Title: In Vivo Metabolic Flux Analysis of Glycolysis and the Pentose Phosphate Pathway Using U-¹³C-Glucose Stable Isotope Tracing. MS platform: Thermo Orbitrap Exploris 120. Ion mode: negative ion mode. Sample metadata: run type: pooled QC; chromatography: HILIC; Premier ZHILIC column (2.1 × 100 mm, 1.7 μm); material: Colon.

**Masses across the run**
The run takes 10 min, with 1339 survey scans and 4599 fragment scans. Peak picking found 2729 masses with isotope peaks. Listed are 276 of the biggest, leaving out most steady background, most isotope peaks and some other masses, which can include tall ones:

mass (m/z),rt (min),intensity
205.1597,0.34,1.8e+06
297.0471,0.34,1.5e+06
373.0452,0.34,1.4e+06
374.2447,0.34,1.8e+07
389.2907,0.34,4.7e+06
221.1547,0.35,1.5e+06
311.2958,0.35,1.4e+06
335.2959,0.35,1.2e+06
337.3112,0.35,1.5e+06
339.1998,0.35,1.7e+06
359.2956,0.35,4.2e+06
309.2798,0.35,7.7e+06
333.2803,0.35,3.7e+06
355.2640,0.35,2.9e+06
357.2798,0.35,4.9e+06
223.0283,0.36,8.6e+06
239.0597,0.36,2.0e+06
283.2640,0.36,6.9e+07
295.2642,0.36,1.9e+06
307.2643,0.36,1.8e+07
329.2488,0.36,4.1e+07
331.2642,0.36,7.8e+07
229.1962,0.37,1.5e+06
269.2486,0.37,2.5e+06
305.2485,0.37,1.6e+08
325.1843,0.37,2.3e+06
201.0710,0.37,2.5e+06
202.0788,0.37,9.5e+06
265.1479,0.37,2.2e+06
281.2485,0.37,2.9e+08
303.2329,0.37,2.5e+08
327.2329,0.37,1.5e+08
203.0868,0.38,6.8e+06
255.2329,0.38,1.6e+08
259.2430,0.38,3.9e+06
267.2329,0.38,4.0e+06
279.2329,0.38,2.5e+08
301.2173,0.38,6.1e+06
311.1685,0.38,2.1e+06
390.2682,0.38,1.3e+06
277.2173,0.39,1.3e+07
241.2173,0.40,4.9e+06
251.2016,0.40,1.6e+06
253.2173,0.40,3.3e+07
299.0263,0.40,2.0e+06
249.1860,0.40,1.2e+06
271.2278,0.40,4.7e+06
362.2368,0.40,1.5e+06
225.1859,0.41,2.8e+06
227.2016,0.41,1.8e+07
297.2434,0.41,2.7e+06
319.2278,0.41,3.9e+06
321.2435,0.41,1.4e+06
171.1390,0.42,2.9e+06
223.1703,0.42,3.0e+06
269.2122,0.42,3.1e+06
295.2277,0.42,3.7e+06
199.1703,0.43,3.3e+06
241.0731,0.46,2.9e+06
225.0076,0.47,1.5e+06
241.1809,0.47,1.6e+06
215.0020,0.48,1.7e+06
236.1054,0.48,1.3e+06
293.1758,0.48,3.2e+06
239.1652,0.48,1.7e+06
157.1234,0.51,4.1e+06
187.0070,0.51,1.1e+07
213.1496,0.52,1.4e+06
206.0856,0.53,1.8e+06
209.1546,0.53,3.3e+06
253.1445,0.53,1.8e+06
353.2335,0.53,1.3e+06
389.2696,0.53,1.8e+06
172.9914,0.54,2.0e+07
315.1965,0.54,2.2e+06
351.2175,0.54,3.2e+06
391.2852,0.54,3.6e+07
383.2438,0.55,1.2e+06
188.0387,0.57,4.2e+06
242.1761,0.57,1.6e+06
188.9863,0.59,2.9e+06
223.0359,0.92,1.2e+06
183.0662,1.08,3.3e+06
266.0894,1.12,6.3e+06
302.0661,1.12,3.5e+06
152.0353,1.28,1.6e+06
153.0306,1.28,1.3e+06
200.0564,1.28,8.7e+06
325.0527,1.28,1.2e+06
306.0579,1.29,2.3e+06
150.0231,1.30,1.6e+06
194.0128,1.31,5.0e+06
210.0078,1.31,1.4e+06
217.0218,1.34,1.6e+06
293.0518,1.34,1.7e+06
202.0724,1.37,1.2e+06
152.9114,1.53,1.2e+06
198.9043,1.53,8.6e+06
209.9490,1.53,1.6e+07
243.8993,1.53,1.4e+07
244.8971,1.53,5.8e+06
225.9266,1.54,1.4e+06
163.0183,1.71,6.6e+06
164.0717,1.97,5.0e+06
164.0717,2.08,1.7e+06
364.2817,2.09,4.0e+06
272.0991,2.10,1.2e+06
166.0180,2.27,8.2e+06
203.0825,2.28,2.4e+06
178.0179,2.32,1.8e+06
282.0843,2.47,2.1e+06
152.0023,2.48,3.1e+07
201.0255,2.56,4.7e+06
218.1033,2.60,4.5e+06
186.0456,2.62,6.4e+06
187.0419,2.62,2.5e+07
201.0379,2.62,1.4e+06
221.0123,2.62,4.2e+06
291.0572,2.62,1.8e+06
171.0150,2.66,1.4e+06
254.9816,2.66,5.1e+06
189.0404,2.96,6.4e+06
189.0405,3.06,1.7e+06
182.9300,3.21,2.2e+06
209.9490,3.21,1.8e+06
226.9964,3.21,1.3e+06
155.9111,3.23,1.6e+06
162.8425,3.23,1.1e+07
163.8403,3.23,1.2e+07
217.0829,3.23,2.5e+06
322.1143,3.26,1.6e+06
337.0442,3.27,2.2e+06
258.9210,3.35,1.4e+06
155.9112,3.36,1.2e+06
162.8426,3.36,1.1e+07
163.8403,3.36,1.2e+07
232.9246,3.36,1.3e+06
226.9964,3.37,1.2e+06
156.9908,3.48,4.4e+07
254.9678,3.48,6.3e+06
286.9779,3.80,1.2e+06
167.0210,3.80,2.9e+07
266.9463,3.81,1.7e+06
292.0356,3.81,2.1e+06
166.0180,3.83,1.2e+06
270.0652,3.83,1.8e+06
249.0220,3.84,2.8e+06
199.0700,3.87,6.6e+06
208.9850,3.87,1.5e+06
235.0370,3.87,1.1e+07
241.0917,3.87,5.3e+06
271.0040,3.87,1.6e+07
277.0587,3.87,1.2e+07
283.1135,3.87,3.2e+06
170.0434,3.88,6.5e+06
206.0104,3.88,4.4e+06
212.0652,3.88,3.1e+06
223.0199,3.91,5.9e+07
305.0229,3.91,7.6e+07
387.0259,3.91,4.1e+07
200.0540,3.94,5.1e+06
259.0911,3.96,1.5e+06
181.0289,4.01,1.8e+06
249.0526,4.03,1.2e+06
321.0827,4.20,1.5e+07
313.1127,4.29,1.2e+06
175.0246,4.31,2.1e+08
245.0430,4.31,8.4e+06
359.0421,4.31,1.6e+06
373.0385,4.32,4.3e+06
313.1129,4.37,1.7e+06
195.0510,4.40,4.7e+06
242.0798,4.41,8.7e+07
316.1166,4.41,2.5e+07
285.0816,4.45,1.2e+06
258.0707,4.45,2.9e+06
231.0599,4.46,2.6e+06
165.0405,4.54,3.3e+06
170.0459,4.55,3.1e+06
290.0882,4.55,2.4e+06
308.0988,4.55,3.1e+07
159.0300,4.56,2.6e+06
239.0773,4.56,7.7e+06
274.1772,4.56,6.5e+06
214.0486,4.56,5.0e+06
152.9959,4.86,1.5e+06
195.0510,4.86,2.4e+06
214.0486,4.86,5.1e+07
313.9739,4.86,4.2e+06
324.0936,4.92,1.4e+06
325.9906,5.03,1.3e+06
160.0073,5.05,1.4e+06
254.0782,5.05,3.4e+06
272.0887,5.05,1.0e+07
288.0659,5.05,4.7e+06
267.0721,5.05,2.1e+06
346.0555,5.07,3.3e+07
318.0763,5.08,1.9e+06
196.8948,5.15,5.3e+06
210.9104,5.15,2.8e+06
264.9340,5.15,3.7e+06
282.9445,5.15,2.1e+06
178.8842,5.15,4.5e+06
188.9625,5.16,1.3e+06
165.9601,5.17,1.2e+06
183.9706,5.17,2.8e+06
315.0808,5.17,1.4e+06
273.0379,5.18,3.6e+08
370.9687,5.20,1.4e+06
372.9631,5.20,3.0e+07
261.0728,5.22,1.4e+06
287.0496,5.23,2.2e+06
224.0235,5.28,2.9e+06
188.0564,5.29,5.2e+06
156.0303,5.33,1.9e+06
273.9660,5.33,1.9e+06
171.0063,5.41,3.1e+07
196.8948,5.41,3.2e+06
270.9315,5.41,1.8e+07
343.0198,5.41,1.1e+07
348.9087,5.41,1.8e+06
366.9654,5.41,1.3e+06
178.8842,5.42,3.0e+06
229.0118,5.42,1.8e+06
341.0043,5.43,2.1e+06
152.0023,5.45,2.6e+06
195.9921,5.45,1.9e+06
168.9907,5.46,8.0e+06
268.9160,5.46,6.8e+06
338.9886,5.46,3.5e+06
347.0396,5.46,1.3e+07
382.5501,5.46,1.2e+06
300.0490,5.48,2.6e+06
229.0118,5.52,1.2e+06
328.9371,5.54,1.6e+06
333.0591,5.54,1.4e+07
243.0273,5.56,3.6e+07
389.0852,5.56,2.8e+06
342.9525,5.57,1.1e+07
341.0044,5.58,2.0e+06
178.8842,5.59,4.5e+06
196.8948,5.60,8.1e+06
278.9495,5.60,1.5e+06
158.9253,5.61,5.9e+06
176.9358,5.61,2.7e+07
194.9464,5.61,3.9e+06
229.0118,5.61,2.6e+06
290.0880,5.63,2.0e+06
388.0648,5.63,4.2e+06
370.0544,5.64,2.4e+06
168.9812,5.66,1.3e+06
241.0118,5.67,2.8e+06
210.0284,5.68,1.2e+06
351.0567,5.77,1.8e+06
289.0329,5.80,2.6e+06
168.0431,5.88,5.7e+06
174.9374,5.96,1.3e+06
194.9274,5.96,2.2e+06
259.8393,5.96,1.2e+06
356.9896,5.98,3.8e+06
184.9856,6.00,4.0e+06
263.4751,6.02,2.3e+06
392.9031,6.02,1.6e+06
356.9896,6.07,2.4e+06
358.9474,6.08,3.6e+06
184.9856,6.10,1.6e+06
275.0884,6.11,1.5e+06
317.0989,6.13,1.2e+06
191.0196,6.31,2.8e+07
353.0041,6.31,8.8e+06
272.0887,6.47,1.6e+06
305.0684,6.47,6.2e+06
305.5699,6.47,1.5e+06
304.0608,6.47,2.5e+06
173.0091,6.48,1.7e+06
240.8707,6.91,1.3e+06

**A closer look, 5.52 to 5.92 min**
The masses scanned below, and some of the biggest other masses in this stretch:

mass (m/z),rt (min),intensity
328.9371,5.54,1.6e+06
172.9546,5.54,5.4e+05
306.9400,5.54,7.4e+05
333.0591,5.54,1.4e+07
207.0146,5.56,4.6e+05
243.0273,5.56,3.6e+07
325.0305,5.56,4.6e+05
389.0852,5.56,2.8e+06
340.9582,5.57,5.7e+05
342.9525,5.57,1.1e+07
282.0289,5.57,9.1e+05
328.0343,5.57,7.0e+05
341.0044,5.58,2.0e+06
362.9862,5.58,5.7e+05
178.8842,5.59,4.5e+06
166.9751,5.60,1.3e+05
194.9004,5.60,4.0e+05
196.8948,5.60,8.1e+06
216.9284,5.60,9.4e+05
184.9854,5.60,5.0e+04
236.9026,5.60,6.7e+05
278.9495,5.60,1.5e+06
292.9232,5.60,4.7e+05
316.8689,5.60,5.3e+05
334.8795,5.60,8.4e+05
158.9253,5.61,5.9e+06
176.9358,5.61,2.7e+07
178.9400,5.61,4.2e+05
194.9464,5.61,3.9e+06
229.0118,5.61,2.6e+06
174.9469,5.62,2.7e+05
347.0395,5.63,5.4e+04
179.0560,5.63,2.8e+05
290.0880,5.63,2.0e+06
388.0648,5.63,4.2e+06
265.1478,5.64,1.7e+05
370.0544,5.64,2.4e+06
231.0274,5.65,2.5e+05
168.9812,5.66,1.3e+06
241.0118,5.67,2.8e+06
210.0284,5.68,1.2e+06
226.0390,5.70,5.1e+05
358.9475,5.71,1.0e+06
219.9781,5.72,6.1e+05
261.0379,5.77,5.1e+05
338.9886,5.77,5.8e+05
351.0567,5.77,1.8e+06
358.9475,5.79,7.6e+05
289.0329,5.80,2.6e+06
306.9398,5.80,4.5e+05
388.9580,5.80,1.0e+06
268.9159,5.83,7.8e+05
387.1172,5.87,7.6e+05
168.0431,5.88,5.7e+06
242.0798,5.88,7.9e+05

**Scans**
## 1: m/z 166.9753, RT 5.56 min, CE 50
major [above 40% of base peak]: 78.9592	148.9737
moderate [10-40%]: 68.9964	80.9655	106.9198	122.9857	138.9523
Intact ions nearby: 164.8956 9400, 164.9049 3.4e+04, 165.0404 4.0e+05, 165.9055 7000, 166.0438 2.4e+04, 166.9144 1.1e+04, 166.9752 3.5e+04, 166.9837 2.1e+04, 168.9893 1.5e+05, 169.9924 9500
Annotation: Ion C3H4O6P-, likely [M-H]- of C3H5O6P; structure open. Confidence 0.92.
Chance of each structure for C3H5O6P [M-H]-:
- 0.23 Phosphoenolpyruvate, C=C(OP(=O)(O)O)C(=O)O
- 0.05 phosphono 2-oxopropanoate, CC(=O)C(=O)OP(=O)(O)O
- 0.04 phosphono prop-2-eneperoxoate, C=CC(=O)OOP(=O)(O)O
- 0.68 something else
Peaks:
- 78.9592 O3P- (loss of C3H4O3)
- 122.9857 C2H4O4P- (loss of CO2)

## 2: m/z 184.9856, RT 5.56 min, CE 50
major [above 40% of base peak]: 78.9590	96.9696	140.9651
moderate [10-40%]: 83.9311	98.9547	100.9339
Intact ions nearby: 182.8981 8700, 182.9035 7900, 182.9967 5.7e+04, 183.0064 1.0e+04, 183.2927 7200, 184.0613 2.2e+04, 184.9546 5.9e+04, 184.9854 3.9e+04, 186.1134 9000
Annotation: Ion C3H6O7P-, likely [M-H]- of C3H7O7P; structure open. Confidence 1.00.
Peaks:
- 78.9590 O3P- (loss of C3H6O4)
- 96.9696 H2O4P- (loss of C3H4O3)

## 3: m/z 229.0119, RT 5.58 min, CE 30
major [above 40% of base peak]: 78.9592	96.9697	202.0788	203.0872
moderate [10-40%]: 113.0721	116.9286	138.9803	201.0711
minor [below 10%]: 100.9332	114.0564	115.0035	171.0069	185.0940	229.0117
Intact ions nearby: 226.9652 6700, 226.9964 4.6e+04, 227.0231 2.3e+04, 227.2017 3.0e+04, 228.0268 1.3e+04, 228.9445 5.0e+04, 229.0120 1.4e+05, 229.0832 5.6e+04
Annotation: Ion C5H10O8P-, likely [M-H]- of C5H11O8P; structure open.

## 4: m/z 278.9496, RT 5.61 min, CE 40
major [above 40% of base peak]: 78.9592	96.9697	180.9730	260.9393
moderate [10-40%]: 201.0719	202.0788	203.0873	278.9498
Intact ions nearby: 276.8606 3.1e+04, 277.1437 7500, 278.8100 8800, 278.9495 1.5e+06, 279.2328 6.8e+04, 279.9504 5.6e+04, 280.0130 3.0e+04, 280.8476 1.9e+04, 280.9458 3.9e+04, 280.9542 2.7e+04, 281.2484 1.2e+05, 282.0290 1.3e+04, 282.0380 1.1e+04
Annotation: Likely inorganic or metal-containing ion. Confidence 0.80.

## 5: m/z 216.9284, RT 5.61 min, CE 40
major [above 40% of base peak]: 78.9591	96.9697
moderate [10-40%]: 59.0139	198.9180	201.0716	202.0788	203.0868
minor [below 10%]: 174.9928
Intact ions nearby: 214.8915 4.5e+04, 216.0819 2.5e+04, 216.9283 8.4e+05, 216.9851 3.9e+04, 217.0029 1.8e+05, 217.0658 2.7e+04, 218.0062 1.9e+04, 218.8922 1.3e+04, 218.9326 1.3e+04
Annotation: Likely inorganic or metal-containing ion. Confidence 0.80.

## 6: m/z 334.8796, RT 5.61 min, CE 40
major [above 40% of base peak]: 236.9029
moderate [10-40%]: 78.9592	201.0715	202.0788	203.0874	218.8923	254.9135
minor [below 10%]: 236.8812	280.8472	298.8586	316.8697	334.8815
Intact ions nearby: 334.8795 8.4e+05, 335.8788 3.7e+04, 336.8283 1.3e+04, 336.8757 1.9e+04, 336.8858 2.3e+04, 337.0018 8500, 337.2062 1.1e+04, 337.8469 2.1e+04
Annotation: Likely inorganic or metal-containing ion. Confidence 0.80.

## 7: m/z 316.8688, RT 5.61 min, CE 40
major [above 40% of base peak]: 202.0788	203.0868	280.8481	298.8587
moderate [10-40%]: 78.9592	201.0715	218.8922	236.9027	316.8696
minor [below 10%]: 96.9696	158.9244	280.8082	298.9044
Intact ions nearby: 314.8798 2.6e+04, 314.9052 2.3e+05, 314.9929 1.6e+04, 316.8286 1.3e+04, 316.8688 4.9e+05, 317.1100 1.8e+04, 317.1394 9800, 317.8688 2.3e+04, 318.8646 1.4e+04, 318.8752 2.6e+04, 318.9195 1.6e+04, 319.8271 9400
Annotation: Likely inorganic or metal-containing ion. Confidence 0.80.

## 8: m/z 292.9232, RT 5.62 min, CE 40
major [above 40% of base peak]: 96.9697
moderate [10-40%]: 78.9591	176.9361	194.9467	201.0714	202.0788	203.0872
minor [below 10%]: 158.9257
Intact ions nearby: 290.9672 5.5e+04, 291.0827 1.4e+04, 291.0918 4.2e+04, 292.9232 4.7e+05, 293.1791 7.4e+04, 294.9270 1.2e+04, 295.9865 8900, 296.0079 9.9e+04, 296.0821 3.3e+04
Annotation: Likely inorganic or metal-containing ion. Confidence 0.80.

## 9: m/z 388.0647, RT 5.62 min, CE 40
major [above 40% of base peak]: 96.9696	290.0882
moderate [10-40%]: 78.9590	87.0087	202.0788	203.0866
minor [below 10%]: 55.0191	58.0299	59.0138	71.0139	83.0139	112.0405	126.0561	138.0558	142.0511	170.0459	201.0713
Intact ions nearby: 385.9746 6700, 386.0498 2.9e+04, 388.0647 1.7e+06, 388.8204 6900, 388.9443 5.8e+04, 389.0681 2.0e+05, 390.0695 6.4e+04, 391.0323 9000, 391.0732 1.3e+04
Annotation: The ion is C11H19NO12P-. Confidence 1.00. Likely class: Organooxygen compounds.
Peaks:
- 78.9590 O3P-
- 87.0087 C3H3O3-
- 96.9696 H2O4P-
- 126.0561 C6H8NO2-
- 290.0882 C11H16NO8- (loss of H3PO4)

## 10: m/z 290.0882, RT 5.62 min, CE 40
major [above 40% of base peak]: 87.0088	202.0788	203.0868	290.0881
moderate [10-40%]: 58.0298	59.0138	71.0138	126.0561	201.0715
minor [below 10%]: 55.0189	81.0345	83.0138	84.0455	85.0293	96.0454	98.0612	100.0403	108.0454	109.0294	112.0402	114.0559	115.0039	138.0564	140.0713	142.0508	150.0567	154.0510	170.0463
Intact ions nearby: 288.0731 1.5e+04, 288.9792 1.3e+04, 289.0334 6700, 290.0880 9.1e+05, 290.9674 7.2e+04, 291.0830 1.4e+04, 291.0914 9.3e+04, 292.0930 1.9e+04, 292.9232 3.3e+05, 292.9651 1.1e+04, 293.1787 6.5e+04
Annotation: Elutes with scan 9, whose fragments include this mass, so it may be a piece formed before the scan. Going by this scan only: Ion C11H16NO8-, likely [M-H]- of C11H17NO8; structure open. Confidence 0.95.
Chance of each structure for C11H17NO8 [M-H]-:
- 0.27 5-N-Acetyl-2-deoxy-2,3-didehydro-neuraminic acid, CC(=O)NC1C(O)C=C(C(=O)O)OC1C(O)C(O)CO
- 0.15 CC(=O)NC1C2CC(O)(OC1C(O)C(O)CO)C(=O)O2
- 0.06 CC(=O)NC1C(O)CC2(OC2=O)OC1C(O)C(O)CO
- 0.03 C=C(OC1C(O)C(CO)OC(O)C1NC(C)=O)C(=O)O
- 0.49 something else
Peaks:
- 55.0189 C3H3O-
- 58.0298 C2H4NO-
- 59.0138 C2H3O2-
- 71.0138 C3H3O2-
- 81.0345 C5H5O-
- 83.0138 C4H3O2-
- 87.0088 C3H3O3-
- 96.0454 C5H6NO- (loss of C6H10O7)
- 98.0612 C5H8NO- (loss of C6H8O7)
- 100.0403 C4H6NO2- (loss of C7H10O6)
- 108.0454 C6H6NO- (loss of C5H10O7)
- 109.0294 C6H5O2- (loss of C5H11NO6)
- 112.0402 C5H6NO2- (loss of C6H10O6)
- 114.0559 C5H8NO2- (loss of C6H8O6)
- 115.0039 C4H3O4- (loss of C7H13NO4)
- 126.0561 C6H8NO2- (loss of C5H8O6)
- 138.0564 C7H8NO2- (loss of C4H8O6)
- 142.0508 C6H8NO3- (loss of C5H8O5)
- 150.0567 C8H8NO2- (loss of C3H8O6)
- 290.0881 precursor

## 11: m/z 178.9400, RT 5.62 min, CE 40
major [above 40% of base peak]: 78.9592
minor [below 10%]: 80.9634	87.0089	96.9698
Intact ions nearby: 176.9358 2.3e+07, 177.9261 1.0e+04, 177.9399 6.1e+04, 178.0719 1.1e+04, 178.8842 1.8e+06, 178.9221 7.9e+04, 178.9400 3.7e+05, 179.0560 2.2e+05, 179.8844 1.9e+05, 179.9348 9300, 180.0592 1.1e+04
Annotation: Likely inorganic or metal-containing ion. Confidence 0.80. The spectrum may be mixed.

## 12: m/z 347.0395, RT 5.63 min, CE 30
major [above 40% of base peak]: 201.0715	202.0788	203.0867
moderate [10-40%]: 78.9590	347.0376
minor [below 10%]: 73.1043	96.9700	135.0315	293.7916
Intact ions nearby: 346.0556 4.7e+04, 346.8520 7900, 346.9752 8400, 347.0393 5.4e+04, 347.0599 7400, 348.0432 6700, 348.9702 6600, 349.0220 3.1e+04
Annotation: The ion is C10H12N4O8P-. A better scan would help confirm this. Some main peaks are unassigned, so the spectrum may be mixed.

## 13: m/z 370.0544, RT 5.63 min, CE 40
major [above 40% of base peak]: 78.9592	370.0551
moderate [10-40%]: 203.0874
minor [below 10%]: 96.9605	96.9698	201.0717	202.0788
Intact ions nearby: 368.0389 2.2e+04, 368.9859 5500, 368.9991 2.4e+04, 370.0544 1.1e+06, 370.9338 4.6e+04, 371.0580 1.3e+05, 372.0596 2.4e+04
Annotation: Ion C11H17NO11P-, likely [M-H-H2O]- of C11H20NO12P; structure open. This ion alone may not settle the call. Confidence 0.88.
Peaks:
- 78.9592 O3P-
- 96.9698 H2O4P-
- 370.0551 precursor

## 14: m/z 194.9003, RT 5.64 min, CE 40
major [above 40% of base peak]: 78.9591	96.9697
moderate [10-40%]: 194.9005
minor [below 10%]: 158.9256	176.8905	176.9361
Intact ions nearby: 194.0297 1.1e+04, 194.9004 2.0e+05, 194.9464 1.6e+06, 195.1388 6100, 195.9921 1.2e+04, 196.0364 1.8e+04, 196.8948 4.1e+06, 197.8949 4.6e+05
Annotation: Likely inorganic or metal-containing ion. Confidence 0.80. The spectrum may be mixed.

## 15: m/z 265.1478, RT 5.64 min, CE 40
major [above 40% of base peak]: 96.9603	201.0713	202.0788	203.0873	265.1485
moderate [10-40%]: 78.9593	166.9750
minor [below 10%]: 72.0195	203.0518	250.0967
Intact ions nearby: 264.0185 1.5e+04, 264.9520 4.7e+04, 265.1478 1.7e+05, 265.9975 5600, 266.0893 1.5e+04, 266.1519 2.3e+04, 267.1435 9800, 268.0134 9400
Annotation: The ion is C12H25O4S-. Some main peaks are unassigned, so the spectrum may be mixed.

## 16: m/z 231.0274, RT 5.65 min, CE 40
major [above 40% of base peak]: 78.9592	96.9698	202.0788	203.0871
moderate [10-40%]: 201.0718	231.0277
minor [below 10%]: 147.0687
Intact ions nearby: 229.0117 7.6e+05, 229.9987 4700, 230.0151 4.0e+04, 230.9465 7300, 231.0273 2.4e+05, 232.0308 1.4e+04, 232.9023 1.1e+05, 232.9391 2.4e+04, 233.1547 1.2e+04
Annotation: [M-H]- of C5H13O8P, probably Xylitol 5-phosphate, O=P(O)(O)OCC(O)C(O)C(O)CO. Confidence 0.74.
Chance of each structure for C5H13O8P [M-H]-:
- 0.74 Xylitol 5-phosphate, O=P(O)(O)OCC(O)C(O)C(O)CO
- 0.26 something else
Peaks:
- 78.9592 O3P- metaphosphate
- 96.9698 H2O4P- dihydrogen phosphate
- 231.0277 precursor

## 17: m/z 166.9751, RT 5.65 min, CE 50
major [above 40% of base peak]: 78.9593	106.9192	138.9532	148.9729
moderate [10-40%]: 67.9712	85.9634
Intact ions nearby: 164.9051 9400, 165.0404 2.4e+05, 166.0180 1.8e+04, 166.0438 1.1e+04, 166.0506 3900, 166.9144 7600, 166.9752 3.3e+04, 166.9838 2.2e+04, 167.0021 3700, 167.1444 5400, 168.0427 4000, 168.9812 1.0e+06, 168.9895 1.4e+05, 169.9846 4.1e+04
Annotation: Best ion formula, uncertain: C3H4O6P-. Some main peaks are unassigned, so the spectrum may be mixed. The spectrum may be mixed.

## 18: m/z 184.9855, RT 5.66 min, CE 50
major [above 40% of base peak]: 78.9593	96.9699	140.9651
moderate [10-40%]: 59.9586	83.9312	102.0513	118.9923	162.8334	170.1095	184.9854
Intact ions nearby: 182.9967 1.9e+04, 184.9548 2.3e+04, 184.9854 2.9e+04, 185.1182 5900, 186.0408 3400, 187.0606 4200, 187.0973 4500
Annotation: Ion C3H6O7P-, likely [M-H]- of C3H7O7P; structure open. Some main peaks are unassigned, so the spectrum may be mixed.

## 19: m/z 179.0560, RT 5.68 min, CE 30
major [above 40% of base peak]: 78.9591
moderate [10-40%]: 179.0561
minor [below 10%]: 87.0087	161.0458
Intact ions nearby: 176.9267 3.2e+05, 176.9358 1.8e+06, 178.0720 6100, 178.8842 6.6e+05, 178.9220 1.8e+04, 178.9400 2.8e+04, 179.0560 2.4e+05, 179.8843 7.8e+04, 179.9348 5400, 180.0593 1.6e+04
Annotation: Best ion formula, uncertain: C6H11O6-. Some main peaks are unassigned, so the spectrum may be mixed. The spectrum may be mixed.

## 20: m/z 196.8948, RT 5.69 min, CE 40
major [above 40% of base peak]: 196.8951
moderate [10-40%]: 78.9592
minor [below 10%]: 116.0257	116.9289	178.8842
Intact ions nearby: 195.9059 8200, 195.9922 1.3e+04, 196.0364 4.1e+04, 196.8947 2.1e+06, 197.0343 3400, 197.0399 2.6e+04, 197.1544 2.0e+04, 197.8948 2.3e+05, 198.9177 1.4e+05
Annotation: Likely inorganic or metal-containing ion. Confidence 0.80.

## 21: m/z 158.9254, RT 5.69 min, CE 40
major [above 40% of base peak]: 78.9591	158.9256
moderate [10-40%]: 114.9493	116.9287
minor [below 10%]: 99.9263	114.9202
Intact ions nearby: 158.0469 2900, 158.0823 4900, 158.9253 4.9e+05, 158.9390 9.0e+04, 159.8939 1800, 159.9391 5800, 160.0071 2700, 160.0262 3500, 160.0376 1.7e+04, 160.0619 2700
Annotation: Likely inorganic or metal-containing ion. Confidence 0.80.

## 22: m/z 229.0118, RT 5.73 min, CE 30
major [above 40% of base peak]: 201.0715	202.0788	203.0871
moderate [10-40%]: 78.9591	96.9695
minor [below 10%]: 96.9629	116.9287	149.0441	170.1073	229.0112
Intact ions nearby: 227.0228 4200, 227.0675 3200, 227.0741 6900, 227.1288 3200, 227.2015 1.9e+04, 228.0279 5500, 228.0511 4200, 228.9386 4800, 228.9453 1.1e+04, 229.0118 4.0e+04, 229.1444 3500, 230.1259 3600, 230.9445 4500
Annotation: Ion C5H10O8P-, likely [M-H]- of C5H11O8P; structure open. Some main peaks are unassigned, so the spectrum may be mixed.

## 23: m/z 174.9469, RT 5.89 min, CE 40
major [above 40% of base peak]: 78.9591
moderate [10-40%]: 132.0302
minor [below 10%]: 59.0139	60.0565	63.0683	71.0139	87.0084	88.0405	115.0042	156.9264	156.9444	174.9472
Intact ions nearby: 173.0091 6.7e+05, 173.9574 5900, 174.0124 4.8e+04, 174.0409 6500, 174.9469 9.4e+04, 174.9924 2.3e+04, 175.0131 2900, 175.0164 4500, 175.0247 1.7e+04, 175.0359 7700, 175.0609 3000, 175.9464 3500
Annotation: Likely inorganic or metal-containing ion. Confidence 0.80.

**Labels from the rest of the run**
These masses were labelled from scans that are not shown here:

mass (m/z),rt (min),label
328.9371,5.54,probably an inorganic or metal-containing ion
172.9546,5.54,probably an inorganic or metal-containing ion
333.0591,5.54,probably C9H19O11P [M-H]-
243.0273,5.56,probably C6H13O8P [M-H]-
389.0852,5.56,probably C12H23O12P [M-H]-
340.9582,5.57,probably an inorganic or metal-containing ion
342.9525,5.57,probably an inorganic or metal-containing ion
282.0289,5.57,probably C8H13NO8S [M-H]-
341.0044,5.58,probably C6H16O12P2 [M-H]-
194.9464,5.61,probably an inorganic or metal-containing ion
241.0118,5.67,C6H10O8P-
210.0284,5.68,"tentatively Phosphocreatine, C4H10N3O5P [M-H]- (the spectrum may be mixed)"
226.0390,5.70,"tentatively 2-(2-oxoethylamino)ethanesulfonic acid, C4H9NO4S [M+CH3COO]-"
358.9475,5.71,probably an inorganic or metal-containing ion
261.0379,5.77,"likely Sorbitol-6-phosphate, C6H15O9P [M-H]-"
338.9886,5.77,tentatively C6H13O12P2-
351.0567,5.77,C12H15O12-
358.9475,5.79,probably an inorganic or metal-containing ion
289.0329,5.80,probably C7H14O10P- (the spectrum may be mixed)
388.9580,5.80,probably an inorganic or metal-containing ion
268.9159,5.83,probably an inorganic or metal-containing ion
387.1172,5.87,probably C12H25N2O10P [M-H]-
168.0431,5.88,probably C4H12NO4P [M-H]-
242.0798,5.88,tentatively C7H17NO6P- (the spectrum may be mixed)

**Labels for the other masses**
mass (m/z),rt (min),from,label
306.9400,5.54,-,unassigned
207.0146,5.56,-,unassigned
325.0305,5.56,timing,probably [M-H+CH3COONa]- of the molecule that gives 243.0273 (C6H13O8P)
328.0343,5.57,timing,probably [M+HCOO]- of the molecule that gives 282.0289 (C8H13NO8S)
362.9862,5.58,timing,probably [M+Na-2H]- of the molecule that gives 341.0044 (C6H16O12P2)
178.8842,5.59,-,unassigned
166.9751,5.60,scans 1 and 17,probably C3H5O6P [M-H]-
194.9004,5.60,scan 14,probably an inorganic or metal-containing ion
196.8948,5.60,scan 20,probably an inorganic or metal-containing ion
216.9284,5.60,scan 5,probably an inorganic or metal-containing ion
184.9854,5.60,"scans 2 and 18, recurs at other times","probably C3H7O7P [M-H]- (perhaps background, or a peak's tail)"
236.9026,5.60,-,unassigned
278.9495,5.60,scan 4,probably an inorganic or metal-containing ion
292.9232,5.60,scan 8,probably an inorganic or metal-containing ion
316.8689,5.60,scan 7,probably an inorganic or metal-containing ion
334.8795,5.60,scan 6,probably an inorganic or metal-containing ion
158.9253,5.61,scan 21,probably an inorganic or metal-containing ion
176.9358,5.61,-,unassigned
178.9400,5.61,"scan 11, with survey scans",probably an isotope peak of 176.9358
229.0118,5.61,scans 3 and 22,probably C5H11O8P [M-H]-
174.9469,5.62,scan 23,probably an inorganic or metal-containing ion
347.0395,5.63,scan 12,probably C10H12N4O8P- (the spectrum may be mixed)
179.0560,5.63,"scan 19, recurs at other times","tentatively C6H11O6- (the spectrum may be mixed) (perhaps background, or a peak's tail)"
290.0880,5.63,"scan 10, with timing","C11H16NO8-, probably an in-source fragment of the molecule that gives 388.0648 (C11H19NO12P-)"
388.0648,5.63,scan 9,C11H19NO12P-
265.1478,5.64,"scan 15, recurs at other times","probably C12H25O4S- (the spectrum may be mixed) (perhaps background, or a peak's tail)"
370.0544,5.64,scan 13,probably C11H20NO12P [M-H-H2O]-
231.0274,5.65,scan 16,"likely Xylitol 5-phosphate, C5H13O8P [M-H]-"
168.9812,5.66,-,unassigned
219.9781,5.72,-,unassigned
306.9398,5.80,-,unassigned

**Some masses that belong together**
- At 5.56 min, 2 masses probably come from one molecule, C6H13O8P: 243.0273 [M-H]- and 325.0305 [M-H+CH3COONa]-.
- At 5.57 min, 2 masses probably come from one molecule, C8H13NO8S: 282.0289 [M-H]- and 328.0343 [M+HCOO]-.
- At 5.58 min, 2 masses probably come from one molecule, C6H16O12P2: 341.0044 [M-H]- and 362.9862 [M+Na-2H]-.